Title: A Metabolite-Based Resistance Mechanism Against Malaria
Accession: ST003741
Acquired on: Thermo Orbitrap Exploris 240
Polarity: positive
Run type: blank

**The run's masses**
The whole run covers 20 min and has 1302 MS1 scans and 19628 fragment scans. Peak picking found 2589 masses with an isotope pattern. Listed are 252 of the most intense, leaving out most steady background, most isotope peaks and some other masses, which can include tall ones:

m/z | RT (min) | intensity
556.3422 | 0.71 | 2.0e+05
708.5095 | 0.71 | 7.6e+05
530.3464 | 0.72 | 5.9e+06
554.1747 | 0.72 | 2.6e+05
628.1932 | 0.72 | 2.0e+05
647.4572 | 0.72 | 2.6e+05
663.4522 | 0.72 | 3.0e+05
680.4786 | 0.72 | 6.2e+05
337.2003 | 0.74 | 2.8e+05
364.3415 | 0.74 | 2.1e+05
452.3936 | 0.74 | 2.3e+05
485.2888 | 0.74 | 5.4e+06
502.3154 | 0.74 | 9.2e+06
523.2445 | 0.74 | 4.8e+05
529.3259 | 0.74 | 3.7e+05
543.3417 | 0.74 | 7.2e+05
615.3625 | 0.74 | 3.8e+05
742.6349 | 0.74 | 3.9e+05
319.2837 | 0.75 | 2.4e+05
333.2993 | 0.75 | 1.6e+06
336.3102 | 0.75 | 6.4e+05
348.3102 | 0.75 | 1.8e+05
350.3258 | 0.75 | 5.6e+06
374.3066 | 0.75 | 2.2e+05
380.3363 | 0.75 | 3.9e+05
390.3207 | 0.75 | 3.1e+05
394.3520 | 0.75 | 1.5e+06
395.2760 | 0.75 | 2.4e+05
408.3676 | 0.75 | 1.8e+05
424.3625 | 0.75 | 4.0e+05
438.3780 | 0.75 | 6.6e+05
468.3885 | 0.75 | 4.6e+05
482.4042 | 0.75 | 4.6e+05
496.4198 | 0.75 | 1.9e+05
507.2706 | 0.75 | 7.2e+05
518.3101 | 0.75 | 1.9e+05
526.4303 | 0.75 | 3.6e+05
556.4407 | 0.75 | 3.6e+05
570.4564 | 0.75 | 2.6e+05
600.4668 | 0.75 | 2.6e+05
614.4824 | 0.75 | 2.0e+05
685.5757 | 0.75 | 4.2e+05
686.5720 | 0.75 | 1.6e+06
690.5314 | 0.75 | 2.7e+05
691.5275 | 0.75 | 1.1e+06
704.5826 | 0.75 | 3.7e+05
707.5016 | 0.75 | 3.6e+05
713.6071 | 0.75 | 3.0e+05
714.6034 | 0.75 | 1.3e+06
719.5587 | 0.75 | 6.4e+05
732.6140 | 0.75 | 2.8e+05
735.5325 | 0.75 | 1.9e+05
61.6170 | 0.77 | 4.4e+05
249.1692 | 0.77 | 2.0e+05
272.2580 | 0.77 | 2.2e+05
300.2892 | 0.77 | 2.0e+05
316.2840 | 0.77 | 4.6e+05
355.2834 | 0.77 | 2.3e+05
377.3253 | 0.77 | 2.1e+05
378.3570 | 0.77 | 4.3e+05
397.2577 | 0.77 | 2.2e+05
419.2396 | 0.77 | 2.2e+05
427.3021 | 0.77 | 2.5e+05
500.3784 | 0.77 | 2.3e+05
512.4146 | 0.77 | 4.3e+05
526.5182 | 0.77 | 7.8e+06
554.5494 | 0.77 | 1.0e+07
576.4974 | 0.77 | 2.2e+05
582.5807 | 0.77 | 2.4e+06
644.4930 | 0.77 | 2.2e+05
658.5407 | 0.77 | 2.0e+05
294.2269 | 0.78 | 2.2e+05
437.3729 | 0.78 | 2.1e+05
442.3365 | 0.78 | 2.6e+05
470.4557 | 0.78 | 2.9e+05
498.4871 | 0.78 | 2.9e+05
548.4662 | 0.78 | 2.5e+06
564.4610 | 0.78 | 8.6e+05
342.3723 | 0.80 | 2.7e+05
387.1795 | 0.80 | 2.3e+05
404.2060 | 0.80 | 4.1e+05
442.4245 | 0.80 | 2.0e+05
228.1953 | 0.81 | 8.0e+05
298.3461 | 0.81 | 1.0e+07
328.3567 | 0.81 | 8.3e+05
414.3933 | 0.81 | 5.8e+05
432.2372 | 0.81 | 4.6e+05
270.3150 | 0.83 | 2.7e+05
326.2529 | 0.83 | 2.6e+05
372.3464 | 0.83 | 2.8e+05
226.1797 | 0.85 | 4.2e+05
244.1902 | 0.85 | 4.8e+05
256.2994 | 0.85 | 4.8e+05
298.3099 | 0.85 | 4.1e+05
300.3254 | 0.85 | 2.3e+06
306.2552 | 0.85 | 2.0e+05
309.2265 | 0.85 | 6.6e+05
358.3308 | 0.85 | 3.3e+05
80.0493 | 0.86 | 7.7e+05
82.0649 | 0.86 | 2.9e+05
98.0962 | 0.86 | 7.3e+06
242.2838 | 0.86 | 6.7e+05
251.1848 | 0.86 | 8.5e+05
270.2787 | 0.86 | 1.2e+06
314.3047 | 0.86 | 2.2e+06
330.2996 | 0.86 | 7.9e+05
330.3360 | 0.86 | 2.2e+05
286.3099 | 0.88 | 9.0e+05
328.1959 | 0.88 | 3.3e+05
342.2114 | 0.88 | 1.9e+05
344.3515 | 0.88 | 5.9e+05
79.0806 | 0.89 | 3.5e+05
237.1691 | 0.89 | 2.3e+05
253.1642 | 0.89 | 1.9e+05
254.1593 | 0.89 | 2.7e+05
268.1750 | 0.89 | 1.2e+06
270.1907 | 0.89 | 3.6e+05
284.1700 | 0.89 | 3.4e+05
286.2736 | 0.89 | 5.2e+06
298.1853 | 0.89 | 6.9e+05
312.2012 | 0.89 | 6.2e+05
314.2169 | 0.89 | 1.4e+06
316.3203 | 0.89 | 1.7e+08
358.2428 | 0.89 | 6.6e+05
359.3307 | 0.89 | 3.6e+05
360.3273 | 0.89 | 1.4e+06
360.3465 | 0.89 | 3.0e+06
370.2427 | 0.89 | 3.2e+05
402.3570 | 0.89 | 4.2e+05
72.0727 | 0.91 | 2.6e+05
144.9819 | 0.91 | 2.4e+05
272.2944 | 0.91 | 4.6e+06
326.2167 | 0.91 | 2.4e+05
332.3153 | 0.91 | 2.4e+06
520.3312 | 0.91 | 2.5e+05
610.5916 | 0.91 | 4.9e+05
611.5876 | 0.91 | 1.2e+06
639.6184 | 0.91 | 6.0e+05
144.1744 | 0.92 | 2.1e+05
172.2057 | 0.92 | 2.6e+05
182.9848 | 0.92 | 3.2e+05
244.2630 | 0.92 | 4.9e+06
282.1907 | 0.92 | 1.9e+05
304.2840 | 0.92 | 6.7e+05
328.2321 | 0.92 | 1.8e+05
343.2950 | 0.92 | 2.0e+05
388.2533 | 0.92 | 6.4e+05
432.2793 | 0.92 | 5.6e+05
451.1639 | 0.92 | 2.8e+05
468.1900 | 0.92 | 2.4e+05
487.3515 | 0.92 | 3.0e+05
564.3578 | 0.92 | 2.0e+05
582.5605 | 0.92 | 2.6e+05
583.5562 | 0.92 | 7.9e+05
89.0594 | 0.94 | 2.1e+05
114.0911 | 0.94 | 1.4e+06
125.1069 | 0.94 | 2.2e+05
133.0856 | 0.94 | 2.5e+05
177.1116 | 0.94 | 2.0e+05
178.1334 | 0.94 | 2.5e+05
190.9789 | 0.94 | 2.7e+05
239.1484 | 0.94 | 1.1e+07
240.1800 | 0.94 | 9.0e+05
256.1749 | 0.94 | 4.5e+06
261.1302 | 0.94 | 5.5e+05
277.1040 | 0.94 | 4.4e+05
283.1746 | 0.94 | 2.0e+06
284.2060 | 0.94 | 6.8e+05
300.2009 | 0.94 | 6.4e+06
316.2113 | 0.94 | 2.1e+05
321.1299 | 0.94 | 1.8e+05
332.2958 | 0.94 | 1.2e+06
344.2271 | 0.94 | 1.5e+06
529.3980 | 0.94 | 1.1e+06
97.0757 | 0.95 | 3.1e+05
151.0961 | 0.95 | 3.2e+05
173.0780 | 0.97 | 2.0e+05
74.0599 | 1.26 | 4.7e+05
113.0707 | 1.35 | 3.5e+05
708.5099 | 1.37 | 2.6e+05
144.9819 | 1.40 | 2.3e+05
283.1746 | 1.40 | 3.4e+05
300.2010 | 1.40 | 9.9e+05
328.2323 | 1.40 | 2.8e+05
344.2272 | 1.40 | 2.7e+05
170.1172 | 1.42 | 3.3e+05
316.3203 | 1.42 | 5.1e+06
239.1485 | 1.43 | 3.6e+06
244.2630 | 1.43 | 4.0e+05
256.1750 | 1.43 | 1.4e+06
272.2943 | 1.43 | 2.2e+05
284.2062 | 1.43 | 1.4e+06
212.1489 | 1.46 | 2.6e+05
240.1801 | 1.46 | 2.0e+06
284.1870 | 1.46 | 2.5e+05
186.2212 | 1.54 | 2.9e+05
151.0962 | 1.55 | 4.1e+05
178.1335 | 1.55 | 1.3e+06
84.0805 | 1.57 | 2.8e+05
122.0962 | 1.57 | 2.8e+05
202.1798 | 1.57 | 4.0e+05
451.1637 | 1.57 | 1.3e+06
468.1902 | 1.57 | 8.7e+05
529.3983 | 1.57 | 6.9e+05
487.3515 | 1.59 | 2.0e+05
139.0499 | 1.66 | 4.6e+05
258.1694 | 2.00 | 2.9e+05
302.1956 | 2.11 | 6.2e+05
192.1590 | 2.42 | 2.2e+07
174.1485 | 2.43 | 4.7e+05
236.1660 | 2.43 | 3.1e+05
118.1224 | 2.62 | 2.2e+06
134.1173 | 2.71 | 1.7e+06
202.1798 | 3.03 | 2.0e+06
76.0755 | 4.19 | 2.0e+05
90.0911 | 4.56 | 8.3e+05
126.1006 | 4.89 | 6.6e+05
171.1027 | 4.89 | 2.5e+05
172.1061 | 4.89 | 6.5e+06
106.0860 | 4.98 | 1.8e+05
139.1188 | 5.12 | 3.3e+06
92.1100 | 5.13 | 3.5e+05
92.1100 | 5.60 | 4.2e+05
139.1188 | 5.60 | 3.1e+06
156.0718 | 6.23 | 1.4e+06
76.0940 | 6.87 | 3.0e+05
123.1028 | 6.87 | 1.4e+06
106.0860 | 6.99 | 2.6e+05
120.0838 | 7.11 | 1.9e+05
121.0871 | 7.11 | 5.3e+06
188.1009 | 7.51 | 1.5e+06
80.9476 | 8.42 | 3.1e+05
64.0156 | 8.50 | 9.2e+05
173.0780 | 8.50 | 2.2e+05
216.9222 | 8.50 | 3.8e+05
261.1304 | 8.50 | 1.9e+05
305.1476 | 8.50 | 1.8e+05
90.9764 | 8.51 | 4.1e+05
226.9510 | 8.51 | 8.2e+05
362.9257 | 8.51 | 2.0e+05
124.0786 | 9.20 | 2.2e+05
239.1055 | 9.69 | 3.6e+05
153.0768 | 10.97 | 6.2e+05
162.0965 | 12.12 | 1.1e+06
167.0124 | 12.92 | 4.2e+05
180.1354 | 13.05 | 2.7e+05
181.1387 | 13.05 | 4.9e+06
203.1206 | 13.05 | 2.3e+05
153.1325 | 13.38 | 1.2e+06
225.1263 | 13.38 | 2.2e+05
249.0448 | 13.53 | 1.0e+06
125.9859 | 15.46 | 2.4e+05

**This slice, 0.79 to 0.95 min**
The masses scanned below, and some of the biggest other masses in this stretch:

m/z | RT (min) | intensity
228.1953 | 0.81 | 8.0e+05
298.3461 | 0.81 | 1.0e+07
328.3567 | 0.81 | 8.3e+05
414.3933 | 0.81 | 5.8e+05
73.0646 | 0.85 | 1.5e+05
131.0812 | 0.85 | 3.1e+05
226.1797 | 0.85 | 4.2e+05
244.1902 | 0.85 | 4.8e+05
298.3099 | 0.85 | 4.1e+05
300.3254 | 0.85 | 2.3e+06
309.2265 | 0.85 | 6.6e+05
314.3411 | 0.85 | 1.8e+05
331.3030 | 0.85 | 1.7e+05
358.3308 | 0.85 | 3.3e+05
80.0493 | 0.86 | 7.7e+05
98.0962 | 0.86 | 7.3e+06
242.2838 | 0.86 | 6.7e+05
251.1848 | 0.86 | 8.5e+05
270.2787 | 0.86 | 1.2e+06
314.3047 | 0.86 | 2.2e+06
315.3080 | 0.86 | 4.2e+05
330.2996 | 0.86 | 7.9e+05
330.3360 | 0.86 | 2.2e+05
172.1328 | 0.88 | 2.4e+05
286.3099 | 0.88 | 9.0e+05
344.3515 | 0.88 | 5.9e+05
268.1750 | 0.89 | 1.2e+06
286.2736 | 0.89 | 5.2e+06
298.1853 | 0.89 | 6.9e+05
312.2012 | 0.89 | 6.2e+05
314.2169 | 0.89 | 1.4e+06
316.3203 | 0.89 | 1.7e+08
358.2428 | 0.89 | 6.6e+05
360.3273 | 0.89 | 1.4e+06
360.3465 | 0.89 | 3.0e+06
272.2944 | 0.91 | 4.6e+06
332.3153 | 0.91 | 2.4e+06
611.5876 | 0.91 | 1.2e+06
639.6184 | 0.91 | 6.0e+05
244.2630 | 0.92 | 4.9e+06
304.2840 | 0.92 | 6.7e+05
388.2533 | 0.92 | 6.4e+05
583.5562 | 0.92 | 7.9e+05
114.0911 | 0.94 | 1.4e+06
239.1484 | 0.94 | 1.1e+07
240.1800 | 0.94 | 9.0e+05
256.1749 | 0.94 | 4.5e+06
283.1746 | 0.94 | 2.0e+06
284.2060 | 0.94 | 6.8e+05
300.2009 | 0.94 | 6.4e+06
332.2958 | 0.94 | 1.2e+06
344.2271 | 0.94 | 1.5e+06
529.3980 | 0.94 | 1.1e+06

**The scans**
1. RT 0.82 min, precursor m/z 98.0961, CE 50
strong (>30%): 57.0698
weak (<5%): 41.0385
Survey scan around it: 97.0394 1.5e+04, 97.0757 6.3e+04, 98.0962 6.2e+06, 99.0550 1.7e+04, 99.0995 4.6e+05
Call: Ion formula C6H12N+; adduct and structure open.
Fragment ions:
m/z 57.0698 C4H9+ (loss of C2H3N)
m/z 41.0385 C3H5+ (loss of C3H7N)

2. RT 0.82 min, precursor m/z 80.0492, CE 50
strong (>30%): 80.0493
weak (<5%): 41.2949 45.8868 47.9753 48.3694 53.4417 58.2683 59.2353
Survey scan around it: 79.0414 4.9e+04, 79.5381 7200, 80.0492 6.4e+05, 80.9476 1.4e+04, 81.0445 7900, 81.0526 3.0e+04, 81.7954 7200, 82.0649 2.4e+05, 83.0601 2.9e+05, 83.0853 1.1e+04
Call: Best ion formula, uncertain: C5H6N+. Possibly formed in the source.

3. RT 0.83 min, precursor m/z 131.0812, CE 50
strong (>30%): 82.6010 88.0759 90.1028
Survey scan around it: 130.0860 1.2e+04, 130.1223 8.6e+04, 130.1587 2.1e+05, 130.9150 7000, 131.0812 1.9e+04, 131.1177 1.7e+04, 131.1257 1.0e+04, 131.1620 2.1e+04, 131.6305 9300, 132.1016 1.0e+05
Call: Ion formula C5H11N2O2+; adduct and structure open. A better scan would help confirm this. The spectrum may be mixed.

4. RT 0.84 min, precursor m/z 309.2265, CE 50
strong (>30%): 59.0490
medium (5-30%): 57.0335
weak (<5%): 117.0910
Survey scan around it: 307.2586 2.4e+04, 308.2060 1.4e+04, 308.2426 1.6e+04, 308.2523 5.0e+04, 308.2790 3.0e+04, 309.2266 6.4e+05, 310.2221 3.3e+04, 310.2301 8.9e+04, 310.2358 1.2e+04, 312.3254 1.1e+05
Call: Ion formula C15H33O6+; adduct and structure open. Possibly formed in the source.
Fragment ions:
m/z 117.0910 C6H13O2+ (loss of C9H20O4)
m/z 59.0490 C3H7O+
m/z 57.0335 C3H5O+

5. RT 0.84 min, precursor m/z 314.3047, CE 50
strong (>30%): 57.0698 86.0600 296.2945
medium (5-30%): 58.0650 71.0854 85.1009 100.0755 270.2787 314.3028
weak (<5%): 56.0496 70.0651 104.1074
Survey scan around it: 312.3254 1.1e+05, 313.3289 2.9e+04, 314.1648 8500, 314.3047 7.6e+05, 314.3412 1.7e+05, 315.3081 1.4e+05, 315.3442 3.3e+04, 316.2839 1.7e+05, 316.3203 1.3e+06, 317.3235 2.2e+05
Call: C19H40NO2+; most likely C19H39NO2 as [M+H]+. No structure assigned.
Fragment ions:
m/z 314.3028 precursor
m/z 296.2945 C19H38NO+ (loss of H2O)
m/z 270.2787 C17H36NO+ (loss of C2H4O)
m/z 104.1074 C5H14NO+
m/z 100.0755 C5H10NO+
m/z 86.0600 C4H8NO+
m/z 85.1009 C6H13+
m/z 71.0854 C5H11+
m/z 70.0651 C4H8N+
m/z 58.0650 C3H8N+
m/z 57.0698 C4H9+

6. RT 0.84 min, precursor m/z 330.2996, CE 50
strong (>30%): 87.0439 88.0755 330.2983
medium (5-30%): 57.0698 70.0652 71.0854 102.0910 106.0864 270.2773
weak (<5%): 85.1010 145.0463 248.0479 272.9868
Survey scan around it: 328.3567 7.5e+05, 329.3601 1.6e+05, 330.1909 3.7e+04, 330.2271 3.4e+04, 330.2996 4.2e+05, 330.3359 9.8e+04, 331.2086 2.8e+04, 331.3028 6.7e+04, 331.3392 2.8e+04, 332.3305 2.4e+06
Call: Ion formula C19H40NO3+; adduct and structure open.
Fragment ions:
m/z 330.2983 precursor
m/z 106.0864 C4H12NO2+
m/z 102.0910 C5H12NO+
m/z 88.0755 C4H10NO+
m/z 87.0439 C4H7O2+
m/z 85.1010 C6H13+
m/z 71.0854 C5H11+
m/z 70.0652 C4H8N+
m/z 57.0698 C4H9+
Structure candidates for C19H39NO3 [M+H]+, most likely first:
CCCCCCCCCCCCCN(CCO)CCOC(C)=O (in silico) (14%)
none of these (86%)

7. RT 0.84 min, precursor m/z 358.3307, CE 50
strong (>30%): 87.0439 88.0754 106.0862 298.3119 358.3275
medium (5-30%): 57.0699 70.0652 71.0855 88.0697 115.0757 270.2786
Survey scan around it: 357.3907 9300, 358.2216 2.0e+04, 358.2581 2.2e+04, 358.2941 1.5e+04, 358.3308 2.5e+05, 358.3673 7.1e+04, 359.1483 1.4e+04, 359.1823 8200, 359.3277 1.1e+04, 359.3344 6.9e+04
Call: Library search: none. Formula: undetermined.

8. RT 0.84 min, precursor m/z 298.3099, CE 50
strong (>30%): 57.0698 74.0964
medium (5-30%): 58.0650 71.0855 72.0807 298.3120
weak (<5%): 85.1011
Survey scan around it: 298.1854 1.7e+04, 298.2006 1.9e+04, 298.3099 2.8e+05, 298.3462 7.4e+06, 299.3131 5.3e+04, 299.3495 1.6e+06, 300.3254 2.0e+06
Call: Tentatively N,N-diethylpentadecanamide, CCCCCCCCCCCCCCC(=O)N(CC)CC or a related isomer (C19H39NO, [M+H]+). Likely class: Fatty Acyls. The spectrum may be mixed.
Fragment ions:
m/z 298.3120 precursor
m/z 74.0964 C4H12N+
m/z 72.0807 C4H10N+
m/z 71.0855 C5H11+
m/z 58.0650 C3H8N+
m/z 57.0698 C4H9+
Structure candidates for C19H39NO [M+H]+, most likely first:
N,N-diethylpentadecanamide, CCCCCCCCCCCCCCC(=O)N(CC)CC (38%)
none of these (62%)

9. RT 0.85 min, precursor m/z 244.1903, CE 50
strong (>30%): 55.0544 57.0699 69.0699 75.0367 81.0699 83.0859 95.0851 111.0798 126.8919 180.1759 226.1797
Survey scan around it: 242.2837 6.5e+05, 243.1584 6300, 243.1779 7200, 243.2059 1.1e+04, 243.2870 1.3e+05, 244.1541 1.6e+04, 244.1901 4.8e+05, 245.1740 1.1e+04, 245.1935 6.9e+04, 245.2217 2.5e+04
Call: C13H26NO3+; most likely C13H25NO3 as [M+H]+. No structure assigned. Likely class: Fatty Acyls.
Fragment ions:
m/z 226.1797 C13H24NO2+ (loss of H2O)
m/z 111.0798 C7H11O+ (loss of C6H15NO2)
m/z 95.0851 C7H11+ (loss of C6H15NO3)
m/z 83.0859 C6H11+ (loss of C7H15NO3)
m/z 81.0699 C6H9+ (loss of C7H17NO3)
m/z 69.0699 C5H9+ (loss of C8H17NO3)
m/z 57.0699 C4H9+ (loss of C9H17NO3)
m/z 55.0544 C4H7+ (loss of C9H19NO3)

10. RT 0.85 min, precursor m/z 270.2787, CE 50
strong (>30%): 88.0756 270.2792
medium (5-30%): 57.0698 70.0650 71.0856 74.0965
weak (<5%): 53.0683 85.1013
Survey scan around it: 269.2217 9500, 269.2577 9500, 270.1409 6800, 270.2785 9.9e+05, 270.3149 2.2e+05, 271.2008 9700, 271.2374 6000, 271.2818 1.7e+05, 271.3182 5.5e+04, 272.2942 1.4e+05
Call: Ion formula C17H36NO+; adduct and structure open.
Fragment ions:
m/z 270.2792 precursor
m/z 88.0756 C4H10NO+ (loss of C13H26)
m/z 85.1013 C6H13+ (loss of C11H23NO)
m/z 74.0965 C4H12N+ (loss of C13H24O)
m/z 71.0856 C5H11+ (loss of C12H25NO)
m/z 70.0650 C4H8N+
m/z 57.0698 C4H9+

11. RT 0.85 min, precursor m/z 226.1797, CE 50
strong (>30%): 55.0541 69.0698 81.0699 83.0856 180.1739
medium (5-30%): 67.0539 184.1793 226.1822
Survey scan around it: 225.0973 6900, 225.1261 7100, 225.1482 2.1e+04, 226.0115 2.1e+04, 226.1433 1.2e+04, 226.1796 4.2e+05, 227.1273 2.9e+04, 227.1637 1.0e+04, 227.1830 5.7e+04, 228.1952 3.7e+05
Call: Comes out with scan 9, and the two masses fit one molecule, C13H25NO3, as [M+H]+ there and [M+H-H2O]+ here. So this ion is probably C13H24NO2+.
Fragment ions:
m/z 226.1822 precursor
m/z 180.1739 C12H22N+ (loss of CH2O2)
m/z 83.0856 C6H11+ (loss of C7H13NO2)
m/z 81.0699 C6H9+ (loss of C7H15NO2)
m/z 69.0698 C5H9+ (loss of C8H15NO2)
m/z 67.0539 C5H7+ (loss of C8H17NO2)
m/z 55.0541 C4H7+ (loss of C9H17NO2)

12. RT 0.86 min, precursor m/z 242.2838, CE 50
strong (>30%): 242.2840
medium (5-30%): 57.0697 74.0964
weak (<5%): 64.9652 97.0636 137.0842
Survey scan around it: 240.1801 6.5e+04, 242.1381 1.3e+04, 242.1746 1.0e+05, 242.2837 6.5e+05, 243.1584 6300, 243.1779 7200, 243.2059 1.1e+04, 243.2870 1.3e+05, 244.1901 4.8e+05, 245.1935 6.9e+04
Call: Ion formula C16H36N+; adduct and structure open.
Fragment ions:
m/z 242.2840 precursor
m/z 74.0964 C4H12N+ (loss of C12H24)
m/z 57.0697 C4H9+ (loss of C12H27N)

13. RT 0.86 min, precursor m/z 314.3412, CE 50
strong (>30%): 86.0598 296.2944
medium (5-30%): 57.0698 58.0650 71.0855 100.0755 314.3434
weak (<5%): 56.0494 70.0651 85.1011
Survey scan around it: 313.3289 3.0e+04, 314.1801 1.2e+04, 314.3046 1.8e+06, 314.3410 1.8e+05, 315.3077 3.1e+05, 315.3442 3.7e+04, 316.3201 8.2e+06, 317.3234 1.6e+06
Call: Ion formula C20H44NO+; adduct and structure open. Possibly formed in the source. The spectrum may be mixed.

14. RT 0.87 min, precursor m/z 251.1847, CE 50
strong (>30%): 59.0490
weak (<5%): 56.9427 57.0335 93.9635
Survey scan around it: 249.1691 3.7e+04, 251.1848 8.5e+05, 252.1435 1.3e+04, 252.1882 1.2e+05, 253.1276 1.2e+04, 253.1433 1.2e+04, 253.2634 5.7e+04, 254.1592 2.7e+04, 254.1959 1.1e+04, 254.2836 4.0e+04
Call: Ion formula C12H27O5+; adduct and structure open. Possibly formed in the source.
Fragment ions:
m/z 59.0490 C3H7O+ (loss of C9H20O4)
m/z 57.0335 C3H5O+

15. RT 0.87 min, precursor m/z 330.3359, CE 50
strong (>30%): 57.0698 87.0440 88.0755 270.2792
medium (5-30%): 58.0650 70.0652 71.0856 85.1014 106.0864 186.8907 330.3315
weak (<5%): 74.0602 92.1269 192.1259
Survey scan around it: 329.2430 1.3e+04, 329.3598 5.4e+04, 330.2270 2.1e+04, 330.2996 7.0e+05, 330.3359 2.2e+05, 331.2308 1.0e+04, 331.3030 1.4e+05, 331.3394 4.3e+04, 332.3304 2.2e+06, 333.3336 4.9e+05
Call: Ion formula C20H44NO2+; adduct and structure open.
Fragment ions:
m/z 270.2792 C17H36NO+ (loss of C3H8O)
m/z 106.0864 C4H12NO2+
m/z 88.0755 C4H10NO+
m/z 87.0440 C4H7O2+
m/z 85.1014 C6H13+
m/z 74.0602 C3H8NO+
m/z 71.0856 C5H11+
m/z 70.0652 C4H8N+
m/z 58.0650 C3H8N+
m/z 57.0698 C4H9+
Structure candidates, most likely first:
2-[hexadecyl(2-hydroxyethyl)amino]ethanol, CCCCCCCCCCCCCCCCN(CCO)CCO as [M+H]+ (36%)
eicosanoate, CCCCCCCCCCCCCCCCCCCC(=O)O as [M+NH4]+ (4%)
none of these (60%)

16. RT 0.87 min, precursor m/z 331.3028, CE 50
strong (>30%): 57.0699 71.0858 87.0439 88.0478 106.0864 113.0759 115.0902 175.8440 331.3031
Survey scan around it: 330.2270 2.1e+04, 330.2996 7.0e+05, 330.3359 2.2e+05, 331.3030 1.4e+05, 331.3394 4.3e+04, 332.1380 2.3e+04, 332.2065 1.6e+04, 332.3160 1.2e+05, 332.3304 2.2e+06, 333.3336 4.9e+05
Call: Ion formula C19H40NO3+; adduct and structure open. What was isolated is the M+1 isotope of that ion.

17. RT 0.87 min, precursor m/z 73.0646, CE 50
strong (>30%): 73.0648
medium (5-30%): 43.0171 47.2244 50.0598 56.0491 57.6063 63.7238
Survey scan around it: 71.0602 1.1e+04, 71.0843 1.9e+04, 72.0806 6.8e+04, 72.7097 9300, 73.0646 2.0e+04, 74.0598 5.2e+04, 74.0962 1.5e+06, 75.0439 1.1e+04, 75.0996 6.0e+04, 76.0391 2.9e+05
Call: Best ion formula, uncertain: C4H9O+. Possibly formed in the source. Some main peaks are unassigned, so the spectrum may be mixed.

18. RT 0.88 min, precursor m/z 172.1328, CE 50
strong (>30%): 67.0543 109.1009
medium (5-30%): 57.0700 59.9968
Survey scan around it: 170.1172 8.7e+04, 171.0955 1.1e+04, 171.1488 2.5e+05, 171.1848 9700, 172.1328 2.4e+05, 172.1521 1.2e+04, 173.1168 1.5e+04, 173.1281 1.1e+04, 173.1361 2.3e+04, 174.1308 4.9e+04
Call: Ion formula C9H18NO2+; adduct and structure open.
Fragment ions:
m/z 109.1009 C8H13+ (loss of CH5NO2)
m/z 67.0543 C5H7+ (loss of C4H11NO2)
m/z 57.0700 C4H9+ (loss of C5H9NO2)

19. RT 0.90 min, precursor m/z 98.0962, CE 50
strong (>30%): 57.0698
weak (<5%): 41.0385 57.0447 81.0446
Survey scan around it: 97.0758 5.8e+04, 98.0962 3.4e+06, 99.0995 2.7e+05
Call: Ion formula C6H12N+; adduct and structure open.
Fragment ions:
m/z 57.0698 C4H9+ (loss of C2H3N)
m/z 41.0385 C3H5+ (loss of C3H7N)

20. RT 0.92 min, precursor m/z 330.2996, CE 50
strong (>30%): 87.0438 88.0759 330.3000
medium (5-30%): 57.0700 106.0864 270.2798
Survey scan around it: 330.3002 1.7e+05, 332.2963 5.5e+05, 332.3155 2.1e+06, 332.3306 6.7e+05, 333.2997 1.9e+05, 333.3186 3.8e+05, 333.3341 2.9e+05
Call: Ion formula C19H40NO3+; adduct and structure open.
Fragment ions:
m/z 330.3000 precursor
m/z 270.2798 C17H36NO+ (loss of C2H4O2)
m/z 106.0864 C4H12NO2+
m/z 88.0759 C4H10NO+
m/z 87.0438 C4H7O2+
m/z 57.0700 C4H9+

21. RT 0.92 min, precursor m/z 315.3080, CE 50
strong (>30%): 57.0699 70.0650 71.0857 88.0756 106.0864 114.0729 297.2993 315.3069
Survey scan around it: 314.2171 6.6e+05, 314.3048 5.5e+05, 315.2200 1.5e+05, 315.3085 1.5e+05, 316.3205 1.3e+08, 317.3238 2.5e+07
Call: Ion formula C19H40NO2+; adduct and structure open. What was isolated is the M+1 isotope of that ion.

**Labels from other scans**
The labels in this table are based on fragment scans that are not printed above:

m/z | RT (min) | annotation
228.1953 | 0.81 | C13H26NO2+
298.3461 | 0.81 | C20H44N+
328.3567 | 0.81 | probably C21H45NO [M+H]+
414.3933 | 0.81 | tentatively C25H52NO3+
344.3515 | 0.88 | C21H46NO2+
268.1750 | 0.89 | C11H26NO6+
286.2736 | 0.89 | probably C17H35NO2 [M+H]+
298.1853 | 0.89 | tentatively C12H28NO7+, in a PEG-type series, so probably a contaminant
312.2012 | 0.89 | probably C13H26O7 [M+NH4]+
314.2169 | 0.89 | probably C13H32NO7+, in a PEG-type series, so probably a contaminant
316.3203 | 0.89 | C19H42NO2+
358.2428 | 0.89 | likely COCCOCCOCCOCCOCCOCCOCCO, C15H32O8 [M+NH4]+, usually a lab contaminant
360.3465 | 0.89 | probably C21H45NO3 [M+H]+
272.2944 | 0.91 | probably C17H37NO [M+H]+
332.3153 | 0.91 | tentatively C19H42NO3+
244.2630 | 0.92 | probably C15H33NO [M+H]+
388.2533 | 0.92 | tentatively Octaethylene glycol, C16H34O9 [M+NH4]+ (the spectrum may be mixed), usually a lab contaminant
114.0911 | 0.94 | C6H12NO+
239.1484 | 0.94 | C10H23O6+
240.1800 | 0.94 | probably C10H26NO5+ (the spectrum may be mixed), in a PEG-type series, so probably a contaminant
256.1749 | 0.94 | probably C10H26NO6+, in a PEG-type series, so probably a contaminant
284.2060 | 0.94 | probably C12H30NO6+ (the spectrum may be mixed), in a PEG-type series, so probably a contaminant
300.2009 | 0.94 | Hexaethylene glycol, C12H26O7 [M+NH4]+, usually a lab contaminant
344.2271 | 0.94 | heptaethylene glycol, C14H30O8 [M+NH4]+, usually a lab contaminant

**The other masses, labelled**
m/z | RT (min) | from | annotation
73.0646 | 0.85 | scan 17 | tentatively C4H9O+ (the spectrum may be mixed)
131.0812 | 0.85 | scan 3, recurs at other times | probably C5H11N2O2+ (the spectrum may be mixed) (perhaps background, or a peak's tail)
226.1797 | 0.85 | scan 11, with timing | probably [M+H-H2O]+ of the molecule that gives 244.1902 (C13H25NO3)
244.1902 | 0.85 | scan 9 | probably C13H25NO3 [M+H]+
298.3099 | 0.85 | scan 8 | tentatively N,N-diethylpentadecanamide or an isomer, C19H39NO [M+H]+ (the spectrum may be mixed), usually a lab contaminant
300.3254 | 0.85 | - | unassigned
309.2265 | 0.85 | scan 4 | C15H33O6+
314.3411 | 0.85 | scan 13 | probably C20H44NO+ (the spectrum may be mixed)
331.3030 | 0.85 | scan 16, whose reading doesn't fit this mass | unassigned
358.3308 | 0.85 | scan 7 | unassigned
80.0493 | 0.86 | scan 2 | tentatively C5H6N+
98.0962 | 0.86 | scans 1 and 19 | C6H12N+
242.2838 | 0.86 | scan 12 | C16H36N+
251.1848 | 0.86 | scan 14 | C12H27O5+
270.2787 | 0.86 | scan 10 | C17H36NO+
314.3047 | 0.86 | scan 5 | probably C19H39NO2 [M+H]+
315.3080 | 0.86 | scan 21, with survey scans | probably an isotope peak of 314.3047
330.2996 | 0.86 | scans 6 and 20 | C19H40NO3+
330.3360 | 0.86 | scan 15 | C20H44NO2+
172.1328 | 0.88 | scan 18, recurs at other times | C9H18NO2+ (perhaps background, or a peak's tail)
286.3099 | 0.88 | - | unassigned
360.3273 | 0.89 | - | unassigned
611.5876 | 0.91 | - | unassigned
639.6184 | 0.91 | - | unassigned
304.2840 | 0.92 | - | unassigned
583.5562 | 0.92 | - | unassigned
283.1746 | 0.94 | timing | probably [M+H]+ of the molecule that gives 300.2009 (Hexaethylene glycol), usually a lab contaminant
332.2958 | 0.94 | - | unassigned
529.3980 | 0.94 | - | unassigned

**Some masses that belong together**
- At 0.85 min, 2 masses probably come from one molecule, C13H25NO3: 244.1902 [M+H]+ and 226.1797 [M+H-H2O]+.
- At 0.94 min, 2 masses probably come from one molecule, Hexaethylene glycol (C12H26O7), usually a lab contaminant: 300.2009 [M+NH4]+ and 283.1746 [M+H]+.